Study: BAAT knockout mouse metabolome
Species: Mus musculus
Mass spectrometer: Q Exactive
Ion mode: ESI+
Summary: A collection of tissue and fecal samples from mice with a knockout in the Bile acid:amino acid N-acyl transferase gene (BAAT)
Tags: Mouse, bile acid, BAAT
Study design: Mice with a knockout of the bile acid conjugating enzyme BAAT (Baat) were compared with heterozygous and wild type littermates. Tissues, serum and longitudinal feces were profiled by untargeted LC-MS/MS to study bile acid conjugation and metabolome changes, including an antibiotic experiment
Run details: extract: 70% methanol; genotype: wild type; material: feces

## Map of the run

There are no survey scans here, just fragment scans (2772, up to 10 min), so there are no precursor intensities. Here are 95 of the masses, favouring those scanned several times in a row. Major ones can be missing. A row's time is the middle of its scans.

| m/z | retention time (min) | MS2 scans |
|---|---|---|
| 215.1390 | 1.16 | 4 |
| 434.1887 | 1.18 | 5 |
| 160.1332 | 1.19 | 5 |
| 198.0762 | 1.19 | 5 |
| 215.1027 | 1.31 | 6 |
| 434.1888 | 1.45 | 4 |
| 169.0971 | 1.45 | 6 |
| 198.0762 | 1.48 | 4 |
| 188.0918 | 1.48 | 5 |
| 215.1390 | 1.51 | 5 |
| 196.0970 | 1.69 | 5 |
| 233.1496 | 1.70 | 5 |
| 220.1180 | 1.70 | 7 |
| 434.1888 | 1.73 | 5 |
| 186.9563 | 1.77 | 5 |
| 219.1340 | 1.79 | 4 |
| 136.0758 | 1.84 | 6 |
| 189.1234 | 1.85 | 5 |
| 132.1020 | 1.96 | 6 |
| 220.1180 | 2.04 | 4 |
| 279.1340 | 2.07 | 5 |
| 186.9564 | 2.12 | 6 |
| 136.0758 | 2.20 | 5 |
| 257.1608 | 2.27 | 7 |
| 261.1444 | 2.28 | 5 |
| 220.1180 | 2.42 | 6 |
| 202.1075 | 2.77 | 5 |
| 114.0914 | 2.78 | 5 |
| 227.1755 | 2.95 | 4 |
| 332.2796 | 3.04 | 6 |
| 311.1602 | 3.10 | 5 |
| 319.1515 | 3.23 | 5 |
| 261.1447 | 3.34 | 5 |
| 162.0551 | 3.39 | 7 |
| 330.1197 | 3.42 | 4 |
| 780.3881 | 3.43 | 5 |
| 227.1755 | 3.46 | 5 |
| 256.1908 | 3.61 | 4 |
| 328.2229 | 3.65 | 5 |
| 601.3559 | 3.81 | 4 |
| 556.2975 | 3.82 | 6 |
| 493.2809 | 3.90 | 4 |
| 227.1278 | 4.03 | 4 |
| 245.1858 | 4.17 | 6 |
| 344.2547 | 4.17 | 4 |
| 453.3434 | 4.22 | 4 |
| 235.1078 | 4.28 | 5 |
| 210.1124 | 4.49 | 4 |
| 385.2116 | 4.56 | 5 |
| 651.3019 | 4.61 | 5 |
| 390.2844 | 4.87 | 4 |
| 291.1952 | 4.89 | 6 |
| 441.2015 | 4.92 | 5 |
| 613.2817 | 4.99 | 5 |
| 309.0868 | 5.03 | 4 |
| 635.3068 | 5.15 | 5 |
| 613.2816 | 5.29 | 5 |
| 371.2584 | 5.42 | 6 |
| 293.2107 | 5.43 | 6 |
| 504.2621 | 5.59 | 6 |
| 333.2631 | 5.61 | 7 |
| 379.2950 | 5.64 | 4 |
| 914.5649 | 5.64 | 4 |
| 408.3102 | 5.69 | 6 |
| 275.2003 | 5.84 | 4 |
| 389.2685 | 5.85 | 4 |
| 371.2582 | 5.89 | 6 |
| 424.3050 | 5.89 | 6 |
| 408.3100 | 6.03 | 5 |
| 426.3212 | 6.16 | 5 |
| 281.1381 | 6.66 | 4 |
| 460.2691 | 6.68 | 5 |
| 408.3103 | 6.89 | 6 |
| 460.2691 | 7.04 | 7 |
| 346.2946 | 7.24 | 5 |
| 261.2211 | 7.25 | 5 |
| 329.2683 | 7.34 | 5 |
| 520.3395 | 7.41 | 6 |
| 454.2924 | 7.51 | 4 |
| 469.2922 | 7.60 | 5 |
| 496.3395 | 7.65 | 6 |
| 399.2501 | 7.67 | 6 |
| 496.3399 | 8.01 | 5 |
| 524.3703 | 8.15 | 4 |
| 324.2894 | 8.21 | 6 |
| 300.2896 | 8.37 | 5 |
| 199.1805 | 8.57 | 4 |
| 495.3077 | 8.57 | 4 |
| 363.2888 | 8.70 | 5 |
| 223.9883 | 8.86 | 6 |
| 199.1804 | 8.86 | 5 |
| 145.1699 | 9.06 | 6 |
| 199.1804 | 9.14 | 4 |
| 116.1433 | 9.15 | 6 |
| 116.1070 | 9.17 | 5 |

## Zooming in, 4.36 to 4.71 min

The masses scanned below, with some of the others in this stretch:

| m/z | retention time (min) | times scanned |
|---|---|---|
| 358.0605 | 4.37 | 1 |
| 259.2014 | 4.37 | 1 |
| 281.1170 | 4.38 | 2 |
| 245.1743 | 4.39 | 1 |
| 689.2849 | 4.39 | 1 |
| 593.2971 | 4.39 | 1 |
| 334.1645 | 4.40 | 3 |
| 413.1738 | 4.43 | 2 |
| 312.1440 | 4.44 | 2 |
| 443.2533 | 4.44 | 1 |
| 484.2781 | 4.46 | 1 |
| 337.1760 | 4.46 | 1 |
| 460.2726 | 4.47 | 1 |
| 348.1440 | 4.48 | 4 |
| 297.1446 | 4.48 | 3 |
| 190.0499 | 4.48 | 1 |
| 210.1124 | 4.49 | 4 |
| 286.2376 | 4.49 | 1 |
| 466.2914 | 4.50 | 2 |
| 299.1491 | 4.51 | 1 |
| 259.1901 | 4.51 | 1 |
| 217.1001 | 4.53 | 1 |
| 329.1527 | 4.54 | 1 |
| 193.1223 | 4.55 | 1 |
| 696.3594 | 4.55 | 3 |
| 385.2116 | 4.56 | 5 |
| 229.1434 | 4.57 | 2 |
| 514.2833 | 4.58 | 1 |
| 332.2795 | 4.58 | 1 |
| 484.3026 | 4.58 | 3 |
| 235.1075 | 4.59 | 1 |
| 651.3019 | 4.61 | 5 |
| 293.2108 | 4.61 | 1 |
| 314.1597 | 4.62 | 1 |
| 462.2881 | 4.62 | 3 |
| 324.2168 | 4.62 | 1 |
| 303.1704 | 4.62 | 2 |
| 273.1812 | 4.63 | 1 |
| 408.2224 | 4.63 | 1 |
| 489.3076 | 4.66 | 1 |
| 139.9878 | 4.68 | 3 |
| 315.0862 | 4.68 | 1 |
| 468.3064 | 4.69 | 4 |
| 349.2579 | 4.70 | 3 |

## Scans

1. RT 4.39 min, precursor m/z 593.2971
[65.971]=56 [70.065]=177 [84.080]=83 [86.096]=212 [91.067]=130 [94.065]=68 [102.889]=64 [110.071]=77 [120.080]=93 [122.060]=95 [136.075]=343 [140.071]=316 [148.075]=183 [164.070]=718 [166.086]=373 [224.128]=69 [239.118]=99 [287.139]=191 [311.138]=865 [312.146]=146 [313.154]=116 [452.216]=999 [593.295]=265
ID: Ion C32H41N4O7+, likely [M+H]+ of C32H40N4O7; structure open. Class: Tetrapyrroles and derivatives.
Annotated peaks: 593.295 = C32H41N4O7+ precursor | 452.216 = C25H30N3O5+ (loss of C7H11NO2) | 313.154 = C18H21N2O3+ | 312.146 = C18H20N2O3+• | 311.138 = C18H19N2O3+ | 287.139 = C16H19N2O3+ | 239.118 = C15H15N2O+ | 224.128 = C12H18NO3+ | 166.086 = C9H12NO2+ | 164.070 = C9H10NO2+ | 148.075 = C9H10NO+ | 140.071 = C7H10NO2+ | 136.075 = C8H10NO+ | 122.060 = C7H8NO+ | 120.080 = C8H10N+ | 110.071 = C5H8N3+ | 94.065 = C6H8N+ | 86.096 = C5H12N+ | 84.080 = C5H10N+ | 70.065 = C4H8N+

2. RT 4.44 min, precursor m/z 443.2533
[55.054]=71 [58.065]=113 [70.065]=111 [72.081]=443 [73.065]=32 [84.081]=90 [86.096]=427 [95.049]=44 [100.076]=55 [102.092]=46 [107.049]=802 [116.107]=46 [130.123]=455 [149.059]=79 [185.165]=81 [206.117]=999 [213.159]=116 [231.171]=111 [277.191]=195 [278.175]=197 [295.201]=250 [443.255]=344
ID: Formula candidates: C25H35N2O5+, score 0.70. If right, neutral C25H34N2O5, [M+H]+. Assuming C25H35N2O5+: peaks explained: 295.201 C16H27N2O3+, 278.175 C16H24NO3+, 277.191 C16H25N2O2+, 231.171 C11H23N2O3+, 213.159 C11H21N2O2+, 206.117 C12H16NO2+, 185.165 C10H21N2O+, 149.059 C9H9O2+, 130.123 C7H16NO+, 116.107 C6H14NO+, 107.049 C7H7O+, 102.092 C5H12NO+, 100.076 C5H10NO+, 95.049 C6H7O+, 86.096 C5H12N+, 84.081 C5H10N+, 72.081 C4H10N+, 70.065 C4H8N+, 58.065 C3H8N+, 55.054 C4H7+.

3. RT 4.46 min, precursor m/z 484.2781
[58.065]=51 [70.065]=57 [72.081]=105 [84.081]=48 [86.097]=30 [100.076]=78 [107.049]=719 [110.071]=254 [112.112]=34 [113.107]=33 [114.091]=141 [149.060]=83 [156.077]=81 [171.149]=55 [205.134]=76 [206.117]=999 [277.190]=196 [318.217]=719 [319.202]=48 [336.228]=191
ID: [M+H]+ of C27H37N3O5; best candidate, uncertain: CC(=O)NCCCCN(CCCNC(=O)CCc1ccc(O)cc1)C(=O)CCc1ccc(O)cc1.
Annotated peaks: 336.228 = C18H30N3O3+ (loss of C9H8O2) | 319.202 = C18H27N2O3+ (loss of C9H11NO2) | 318.217 = C18H28N3O2+ (loss of C9H10O3) | 277.190 = C16H25N2O2+ | 206.117 = C12H16NO2+ | 205.134 = C12H17N2O+ | 171.149 = C9H19N2O+ | 156.077 = C6H10N3O2+ | 149.060 = C9H9O2+ | 114.091 = C6H12NO+ | 110.071 = C5H8N3+ | 107.049 = C7H7O+ | 100.076 = C5H10NO+ | 84.081 = C5H10N+ | 72.081 = C4H10N+ | 70.065 = C4H8N+ | 58.065 = C3H8N+
Structure candidates for C27H37N3O5 [M+H]+, most likely first: 0.65 CC(=O)NCCCCN(CCCNC(=O)CCc1ccc(O)cc1)C(=O)CCc1ccc(O)cc1 | 0.35 not listed

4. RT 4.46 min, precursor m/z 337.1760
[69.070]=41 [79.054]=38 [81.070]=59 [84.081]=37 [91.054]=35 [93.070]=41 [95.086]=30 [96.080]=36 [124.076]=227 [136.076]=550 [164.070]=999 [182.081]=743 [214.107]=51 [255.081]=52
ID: Ion formula probably C17H25N2O5+. This ion alone may not settle the call.
Annotated peaks: 214.107 = C10H16NO4+ (loss of C7H9NO) | 182.081 = C9H12NO3+ (loss of C8H13NO2) | 164.070 = C9H10NO2+ (loss of C8H15NO3) | 136.076 = C8H10NO+ | 124.076 = C7H10NO+ | 93.070 = C7H9+ | 81.070 = C6H9+ | 69.070 = C5H9+

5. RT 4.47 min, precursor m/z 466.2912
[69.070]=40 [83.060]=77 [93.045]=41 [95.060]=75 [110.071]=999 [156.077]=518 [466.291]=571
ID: Ion formula probably C24H40N3O6+.
Annotated peaks: 466.291 = C24H40N3O6+ precursor | 156.077 = C6H10N3O2+ | 110.071 = C5H8N3+ | 95.060 = C5H7N2+ | 93.045 = C5H5N2+ | 83.060 = C4H7N2+

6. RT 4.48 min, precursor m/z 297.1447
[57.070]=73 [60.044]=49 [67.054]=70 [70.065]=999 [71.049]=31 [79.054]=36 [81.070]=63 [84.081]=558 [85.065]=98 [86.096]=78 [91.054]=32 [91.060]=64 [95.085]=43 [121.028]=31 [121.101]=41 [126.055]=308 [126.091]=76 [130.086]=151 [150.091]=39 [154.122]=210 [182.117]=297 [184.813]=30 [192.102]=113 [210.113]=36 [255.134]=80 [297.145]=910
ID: Ion formula probably C14H21N2O5+.
Annotated peaks: 297.145 = C14H21N2O5+ precursor | 255.134 = C12H19N2O4+ (loss of C2H2O) | 192.102 = C11H14NO2+ (loss of C3H7NO3) | 182.117 = C10H16NO2+ (loss of C4H5NO3) | 154.122 = C9H16NO+ (loss of C5H5NO4) | 130.086 = C6H12NO2+ (loss of C8H9NO3) | 126.091 = C7H12NO+ (loss of C7H9NO4) | 126.055 = C6H8NO2+ (loss of C8H13NO3) | 121.101 = C9H13+ (loss of C5H8N2O5) | 95.085 = C7H11+ | 86.096 = C5H12N+ | 85.065 = C5H9O+ | 84.081 = C5H10N+ | 81.070 = C6H9+ | 70.065 = C4H8N+ | 67.054 = C5H7+ | 60.044 = C2H6NO+ | 57.070 = C4H9+

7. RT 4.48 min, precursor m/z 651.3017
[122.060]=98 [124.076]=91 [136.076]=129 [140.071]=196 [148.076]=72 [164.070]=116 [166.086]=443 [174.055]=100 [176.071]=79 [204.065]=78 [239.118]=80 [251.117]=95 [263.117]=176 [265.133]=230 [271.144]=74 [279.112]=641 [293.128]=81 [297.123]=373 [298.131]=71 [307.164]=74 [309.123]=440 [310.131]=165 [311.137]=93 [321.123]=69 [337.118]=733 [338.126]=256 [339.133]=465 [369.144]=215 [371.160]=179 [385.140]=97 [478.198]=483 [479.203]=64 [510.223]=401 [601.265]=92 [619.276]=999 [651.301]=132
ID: Ion C34H43N4O9+, likely [M+H]+ of C34H42N4O9; structure open. Class: Tetrapyrroles and derivatives.
Annotated peaks: 651.301 = C34H43N4O9+ precursor | 619.276 = C33H39N4O8+ (loss of CH4O) | 601.265 = C33H37N4O7+ | 510.223 = C27H32N3O7+ (loss of C7H11NO2) | 478.198 = C26H28N3O6+ (loss of C8H15NO3) | 385.140 = C20H21N2O6+ | 371.160 = C20H23N2O5+ | 369.144 = C20H21N2O5+ | 339.133 = C19H19N2O4+ | 338.126 = C19H18N2O4+• | 337.118 = C19H17N2O4+ | 321.123 = C19H17N2O3+ | 310.131 = C18H18N2O3+• | 309.123 = C18H17N2O3+ | 307.164 = C16H23N2O4+ | 297.123 = C17H17N2O3+ | 293.128 = C18H17N2O2+ | 279.112 = C17H15N2O2+ | 271.144 = C16H19N2O2+ | 265.133 = C17H17N2O+ | 263.117 = C17H15N2O+ | 251.117 = C16H15N2O+ | 239.118 = C15H15N2O+ | 204.065 = C11H10NO3+ | 176.071 = C10H10NO2+ | 174.055 = C10H8NO2+ | 166.086 = C9H12NO2+ | 164.070 = C9H10NO2+ | 148.076 = C9H10NO+ | 140.071 = C7H10NO2+ | 136.076 = C8H10NO+ | 124.076 = C7H10NO+ | 122.060 = C7H8NO+
Structure candidates for C34H42N4O9 [M+H]+, most likely first: 0.06 COC(=O)C1C(=O)c2c([nH]c(CC3NC(=O)C(C)=C3CCO)c2C)C1c1[nH]c(CC2NC(=O)C(CCO)=C2C)c(C)c1CCC(=O)O (in silico) | 0.04 COC(=O)C1C(=O)c2c([nH]c(Cc3[nH]c(C=O)c(C)c3CCO)c2C)C1c1[nH]c(CC2NC(=O)C(CO)C2C)c(C)c1CCC(=O)O (in silico) | 0.90 not listed

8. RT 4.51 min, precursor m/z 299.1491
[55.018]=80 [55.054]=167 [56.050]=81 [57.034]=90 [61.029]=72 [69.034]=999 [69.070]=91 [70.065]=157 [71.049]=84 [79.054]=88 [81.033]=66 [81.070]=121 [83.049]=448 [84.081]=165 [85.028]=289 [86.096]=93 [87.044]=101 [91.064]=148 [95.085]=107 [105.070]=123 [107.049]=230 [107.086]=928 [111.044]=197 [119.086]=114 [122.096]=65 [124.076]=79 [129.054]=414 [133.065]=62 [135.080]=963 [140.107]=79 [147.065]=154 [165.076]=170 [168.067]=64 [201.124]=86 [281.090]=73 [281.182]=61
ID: Losses from the precursor: C6H12O6 to 119.086. Small ions: 165.076 C6H13O5+, 140.107 C8H14NO+, 135.080 C9H11O+, 129.054 C6H9O3+, 124.076 C7H10NO+, 122.096 C8H12N+, 119.086 C9H11+, 111.044 C6H7O2+, 107.086 C8H11+, 107.049 C7H7O+, 105.070 C8H9+, 95.085 C7H11+, 87.044 C4H7O2+, 86.096 C5H12N+, 85.028 C4H5O2+, 84.081 C5H10N+, 83.049 C5H7O+, 81.070 C6H9+, 81.033 C5H5O+, 79.054 C6H7+, 71.049 C4H7O+, 70.065 C4H8N+, 69.070 C5H9+, 69.034 C4H5O+, 61.029 C2H5O2+, 57.034 C3H5O+, 56.050 C3H6N+, 55.054 C4H7+, 55.018 C3H3O+.

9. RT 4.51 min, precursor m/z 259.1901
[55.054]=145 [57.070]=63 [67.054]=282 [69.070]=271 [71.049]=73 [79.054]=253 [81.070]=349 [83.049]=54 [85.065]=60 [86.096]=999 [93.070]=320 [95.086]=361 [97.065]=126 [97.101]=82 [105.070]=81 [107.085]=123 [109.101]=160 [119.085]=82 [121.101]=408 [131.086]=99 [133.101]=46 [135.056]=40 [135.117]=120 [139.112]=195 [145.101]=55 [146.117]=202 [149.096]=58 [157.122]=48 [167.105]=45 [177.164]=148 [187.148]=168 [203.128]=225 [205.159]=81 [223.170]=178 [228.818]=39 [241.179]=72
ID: Losses from the precursor: 2 H2O to 223.170, C4H8 to 203.128. Small ions: 139.112 C9H15O+, 109.101 C8H13+, 97.101 C7H13+, 97.065 C6H9O+, 95.086 C7H11+, 86.096 C5H12N+, 85.065 C5H9O+, 83.049 C5H7O+, 81.070 C6H9+, 71.049 C4H7O+, 69.070 C5H9+, 67.054 C5H7+, 57.070 C4H9+, 55.054 C4H7+.

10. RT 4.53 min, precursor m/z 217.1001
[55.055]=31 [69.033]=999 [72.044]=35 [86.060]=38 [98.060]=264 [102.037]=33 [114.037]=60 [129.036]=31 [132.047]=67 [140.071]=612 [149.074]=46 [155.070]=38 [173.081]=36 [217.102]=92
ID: Ion C9H17N2O2S+, likely [M+H]+ of C9H16N2O2S; structure open. Class: Carboxylic acids and derivatives.
Annotated peaks: 217.102 = C9H17N2O2S+ precursor | 149.074 = C5H13N2OS+ (loss of C4H4O) | 140.071 = C7H10NO2+ (loss of C2H7NS) | 132.047 = C5H10NOS+ (loss of C4H7NO) | 114.037 = C5H8NS+ (loss of C4H9NO2) | 98.060 = C5H8NO+ (loss of C4H9NOS) | 69.033 = C4H5O+ (loss of C5H12N2OS)

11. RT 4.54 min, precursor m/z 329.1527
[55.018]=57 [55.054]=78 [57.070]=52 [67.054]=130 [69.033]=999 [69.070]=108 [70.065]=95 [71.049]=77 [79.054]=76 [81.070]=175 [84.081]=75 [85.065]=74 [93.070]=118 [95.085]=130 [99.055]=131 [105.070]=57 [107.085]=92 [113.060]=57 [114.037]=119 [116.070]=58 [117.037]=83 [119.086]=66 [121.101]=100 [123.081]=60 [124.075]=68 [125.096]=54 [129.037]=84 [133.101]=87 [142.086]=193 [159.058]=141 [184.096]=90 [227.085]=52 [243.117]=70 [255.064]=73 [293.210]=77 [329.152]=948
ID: Ion formula probably C15H25N2O4S+. This ion alone may not settle the call.
Annotated peaks: 329.152 = C15H25N2O4S+ precursor | 243.117 = C11H19N2O2S+ (loss of C4H6O2) | 227.085 = C10H15N2O2S+ (loss of C5H10O2) | 184.096 = C9H14NO3+ (loss of C6H11NOS) | 159.058 = C6H11N2OS+ (loss of C9H14O3) | 142.086 = C7H12NO2+ (loss of C8H13NO2S) | 133.101 = C10H13+ (loss of C5H12N2O4S) | 129.037 = C6H9OS+ | 125.096 = C8H13O+ | 124.075 = C7H10NO+ | 123.081 = C8H11O+ | 121.101 = C9H13+ | 119.086 = C9H11+ | 117.037 = C5H9OS+ | 116.070 = C5H10NO2+ | 114.037 = C5H8NS+ | 113.060 = C6H9O2+ | 107.085 = C8H11+ | 105.070 = C8H9+ | 99.055 = C4H7N2O+ | 95.085 = C7H11+ | 93.070 = C7H9+ | 85.065 = C5H9O+ | 84.081 = C5H10N+ | 81.070 = C6H9+ | 79.054 = C6H7+ | 71.049 = C4H7O+ | 70.065 = C4H8N+ | 69.070 = C5H9+ | 69.033 = C4H5O+ | 67.054 = C5H7+ | 57.070 = C4H9+ | 55.054 = C4H7+ | 55.018 = C3H3O+

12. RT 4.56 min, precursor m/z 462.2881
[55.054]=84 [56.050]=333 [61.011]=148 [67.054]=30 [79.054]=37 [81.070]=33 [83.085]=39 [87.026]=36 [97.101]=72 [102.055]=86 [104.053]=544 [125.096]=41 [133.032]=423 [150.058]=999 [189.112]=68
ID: Ion formula probably C23H44NO6S+.
Annotated peaks: 189.112 = C9H17O4+ | 150.058 = C5H12NO2S+ | 133.032 = C5H9O2S+ | 125.096 = C8H13O+ | 104.053 = C4H10NS+ | 102.055 = C4H8NO2+ | 97.101 = C7H13+ | 61.011 = C2H5S+ | 56.050 = C3H6N+ | 55.054 = C4H7+

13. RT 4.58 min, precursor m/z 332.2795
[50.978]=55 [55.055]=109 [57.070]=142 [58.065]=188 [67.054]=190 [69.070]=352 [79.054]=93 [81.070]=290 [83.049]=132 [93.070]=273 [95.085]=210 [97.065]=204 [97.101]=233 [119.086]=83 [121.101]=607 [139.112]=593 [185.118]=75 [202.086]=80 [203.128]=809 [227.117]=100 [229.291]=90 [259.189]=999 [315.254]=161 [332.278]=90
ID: The ion is C18H38NO4+. Class: Fatty Acyls.
Annotated peaks: 332.278 = C18H38NO4+ precursor | 315.254 = C18H35O4+ (loss of NH3) | 203.128 = C10H19O4+ (loss of C8H19N) | 139.112 = C9H15O+ | 121.101 = C9H13+ | 119.086 = C9H11+ | 97.101 = C7H13+ | 97.065 = C6H9O+ | 95.085 = C7H11+ | 93.070 = C7H9+ | 83.049 = C5H7O+ | 81.070 = C6H9+ | 79.054 = C6H7+ | 69.070 = C5H9+ | 67.054 = C5H7+ | 57.070 = C4H9+ | 55.055 = C4H7+

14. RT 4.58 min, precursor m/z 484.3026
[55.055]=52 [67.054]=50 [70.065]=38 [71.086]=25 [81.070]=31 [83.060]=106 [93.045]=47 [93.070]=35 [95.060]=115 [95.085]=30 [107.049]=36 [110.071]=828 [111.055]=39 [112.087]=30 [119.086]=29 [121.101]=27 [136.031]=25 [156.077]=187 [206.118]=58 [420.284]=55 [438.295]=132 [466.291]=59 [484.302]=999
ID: Ion C24H42N3O7+, likely [M+H]+ of C24H41N3O7; structure open. Class: Carboxylic acids and derivatives. A better scan would help confirm this.
Annotated peaks: 484.302 = C24H42N3O7+ precursor | 466.291 = C24H40N3O6+ (loss of H2O) | 438.295 = C23H40N3O5+ (loss of CH2O2) | 420.284 = C23H38N3O4+ (loss of CH2O2 + H2O) | 206.118 = C12H16NO2+ | 156.077 = C6H10N3O2+ | 111.055 = C5H7N2O+ | 110.071 = C5H8N3+ | 107.049 = C7H7O+ | 95.060 = C5H7N2+ | 93.070 = C7H9+ | 93.045 = C5H5N2+ | 83.060 = C4H7N2+ | 70.065 = C4H8N+ | 67.054 = C5H7+ | 55.055 = C4H7+

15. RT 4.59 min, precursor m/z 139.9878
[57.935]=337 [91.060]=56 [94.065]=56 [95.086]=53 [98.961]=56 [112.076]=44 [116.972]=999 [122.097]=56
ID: Likely inorganic or metal-containing ion.

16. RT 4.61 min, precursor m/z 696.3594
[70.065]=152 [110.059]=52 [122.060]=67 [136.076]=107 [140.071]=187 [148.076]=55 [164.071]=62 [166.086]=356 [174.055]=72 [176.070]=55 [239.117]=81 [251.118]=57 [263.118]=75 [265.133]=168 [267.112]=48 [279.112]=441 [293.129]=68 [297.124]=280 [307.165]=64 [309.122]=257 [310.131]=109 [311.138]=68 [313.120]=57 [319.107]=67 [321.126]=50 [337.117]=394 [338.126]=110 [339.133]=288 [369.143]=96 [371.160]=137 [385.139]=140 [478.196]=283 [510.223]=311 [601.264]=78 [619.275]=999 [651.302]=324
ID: Ion formula probably C34H51N5NaO9+. This ion alone may not settle the call.
Annotated peaks: 651.302 = C32H44N4NaO9+ (loss of C2H7N) | 510.223 = C27H32N3O7+ | 385.139 = C20H21N2O6+ | 369.143 = C18H22N2NaO5+ | 337.117 = C19H17N2O4+ | 319.107 = C19H15N2O3+ | 313.120 = C20H18NaO2+ | 310.131 = C19H17N3Na+ | 309.122 = C18H17N2O3+ | 307.165 = C16H23N2O4+ | 265.133 = C17H17N2O+ | 263.118 = C17H15N2O+ | 251.118 = C16H15N2O+ | 239.117 = C15H15N2O+ | 176.070 = C10H10NO2+ | 174.055 = C10H8NO2+ | 166.086 = C9H12NO2+ | 164.071 = C9H10NO2+ | 148.076 = C9H10NO+ | 140.071 = C7H10NO2+ | 136.076 = C8H10NO+ | 122.060 = C7H8NO+ | 110.059 = C6H8NO+ | 70.065 = C4H8N+

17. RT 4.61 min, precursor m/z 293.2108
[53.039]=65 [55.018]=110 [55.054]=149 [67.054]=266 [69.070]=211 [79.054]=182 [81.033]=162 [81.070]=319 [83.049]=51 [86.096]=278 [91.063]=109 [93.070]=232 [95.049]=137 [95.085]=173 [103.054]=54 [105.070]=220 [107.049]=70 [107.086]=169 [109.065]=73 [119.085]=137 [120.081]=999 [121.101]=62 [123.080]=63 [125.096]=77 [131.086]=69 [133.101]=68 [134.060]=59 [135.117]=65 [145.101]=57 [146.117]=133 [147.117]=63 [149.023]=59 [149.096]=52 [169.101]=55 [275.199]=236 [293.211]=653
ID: Small ions: 149.096 C10H13O+, 147.117 C11H15+, 145.101 C11H13+, 135.117 C10H15+, 133.101 C10H13+, 125.096 C8H13O+, 123.080 C8H11O+, 121.101 C9H13+, 119.085 C9H11+, 109.065 C7H9O+, 107.086 C8H11+, 107.049 C7H7O+, 105.070 C8H9+, 103.054 C8H7+, 95.085 C7H11+, 95.049 C6H7O+, 93.070 C7H9+, 86.096 C5H12N+, 83.049 C5H7O+, 81.070 C6H9+, 81.033 C5H5O+, 79.054 C6H7+, 69.070 C5H9+, 67.054 C5H7+, 55.054 C4H7+, 55.018 C3H3O+, 53.039 C4H5+.

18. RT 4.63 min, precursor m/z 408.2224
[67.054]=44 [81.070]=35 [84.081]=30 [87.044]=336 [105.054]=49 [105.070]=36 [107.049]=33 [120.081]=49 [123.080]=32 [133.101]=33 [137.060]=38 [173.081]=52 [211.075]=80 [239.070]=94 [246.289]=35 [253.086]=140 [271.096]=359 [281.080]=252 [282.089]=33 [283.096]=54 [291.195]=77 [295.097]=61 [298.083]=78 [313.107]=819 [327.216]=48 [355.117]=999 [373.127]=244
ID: Small ions: 173.081 C8H13O4+, 87.044 C4H7O2+.

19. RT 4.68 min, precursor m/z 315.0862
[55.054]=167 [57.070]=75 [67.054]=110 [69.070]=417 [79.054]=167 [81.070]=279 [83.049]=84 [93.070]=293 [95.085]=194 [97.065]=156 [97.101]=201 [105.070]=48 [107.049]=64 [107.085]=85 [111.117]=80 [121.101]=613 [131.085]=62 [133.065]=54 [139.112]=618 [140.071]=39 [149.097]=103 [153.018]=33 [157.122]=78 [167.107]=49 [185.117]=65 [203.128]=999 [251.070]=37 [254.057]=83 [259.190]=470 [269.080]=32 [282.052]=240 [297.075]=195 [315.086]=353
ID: The ion is C17H15O6+. A better scan would help confirm this.

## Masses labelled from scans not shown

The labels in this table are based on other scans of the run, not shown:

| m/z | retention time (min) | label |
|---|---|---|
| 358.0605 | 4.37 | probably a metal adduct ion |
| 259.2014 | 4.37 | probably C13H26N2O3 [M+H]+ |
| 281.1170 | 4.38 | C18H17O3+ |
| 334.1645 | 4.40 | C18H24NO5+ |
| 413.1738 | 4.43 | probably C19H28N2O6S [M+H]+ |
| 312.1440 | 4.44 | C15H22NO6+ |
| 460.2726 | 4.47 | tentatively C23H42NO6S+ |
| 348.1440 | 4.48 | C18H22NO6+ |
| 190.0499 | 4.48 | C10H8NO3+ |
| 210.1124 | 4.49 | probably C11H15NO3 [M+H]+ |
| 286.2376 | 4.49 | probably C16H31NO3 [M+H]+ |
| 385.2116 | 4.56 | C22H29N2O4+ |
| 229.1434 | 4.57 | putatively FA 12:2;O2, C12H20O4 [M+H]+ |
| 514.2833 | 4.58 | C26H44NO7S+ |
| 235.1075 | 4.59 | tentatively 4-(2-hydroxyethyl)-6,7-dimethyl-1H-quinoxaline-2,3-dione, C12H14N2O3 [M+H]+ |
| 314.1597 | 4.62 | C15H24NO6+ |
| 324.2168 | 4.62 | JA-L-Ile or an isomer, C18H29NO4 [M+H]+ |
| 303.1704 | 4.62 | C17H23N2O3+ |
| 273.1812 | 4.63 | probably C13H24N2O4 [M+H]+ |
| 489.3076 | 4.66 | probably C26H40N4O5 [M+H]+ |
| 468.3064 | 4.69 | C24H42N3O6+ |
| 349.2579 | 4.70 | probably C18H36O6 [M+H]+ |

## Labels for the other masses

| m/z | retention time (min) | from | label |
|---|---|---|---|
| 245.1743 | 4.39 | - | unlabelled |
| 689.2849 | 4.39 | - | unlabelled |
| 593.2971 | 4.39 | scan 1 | probably C32H40N4O7 [M+H]+ |
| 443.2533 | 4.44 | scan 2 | unlabelled |
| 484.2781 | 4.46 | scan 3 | tentatively CC(=O)NCCCCN(CCCNC(=O)CCc1ccc(O)cc1)C(=O)CCc1ccc(O)cc1, C27H37N3O5 [M+H]+ |
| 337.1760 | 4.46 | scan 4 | tentatively C17H25N2O5+ |
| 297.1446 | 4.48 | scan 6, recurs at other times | tentatively C14H21N2O5+ (perhaps background, or a peak's tail) |
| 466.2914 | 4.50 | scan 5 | tentatively C24H40N3O6+ |
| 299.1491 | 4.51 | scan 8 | unlabelled |
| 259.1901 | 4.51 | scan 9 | unlabelled |
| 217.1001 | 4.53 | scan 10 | probably C9H16N2O2S [M+H]+ |
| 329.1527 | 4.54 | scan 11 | tentatively C15H25N2O4S+ |
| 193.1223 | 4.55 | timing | probably [M+H-2H2O]+ of the molecule that gives 229.1434 (putatively FA 12:2;O2) |
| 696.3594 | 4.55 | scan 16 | tentatively C34H51N5NaO9+ |
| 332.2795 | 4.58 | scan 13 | C18H38NO4+ |
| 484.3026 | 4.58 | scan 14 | probably C24H41N3O7 [M+H]+ |
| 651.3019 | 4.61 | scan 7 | probably C34H42N4O9 [M+H]+ |
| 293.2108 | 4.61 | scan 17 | unlabelled |
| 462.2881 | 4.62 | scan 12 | tentatively C23H44NO6S+ |
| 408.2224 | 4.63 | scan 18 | unlabelled |
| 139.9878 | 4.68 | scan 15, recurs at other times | probably an inorganic or metal-containing ion (perhaps background, or a peak's tail) |
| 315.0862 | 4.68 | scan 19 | probably C17H15O6+ |

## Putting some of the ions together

- At 4.57 min, 2 masses probably come from one molecule, putatively FA 12:2;O2 (C12H20O4): 229.1434 [M+H]+ and 193.1223 [M+H-2H2O]+.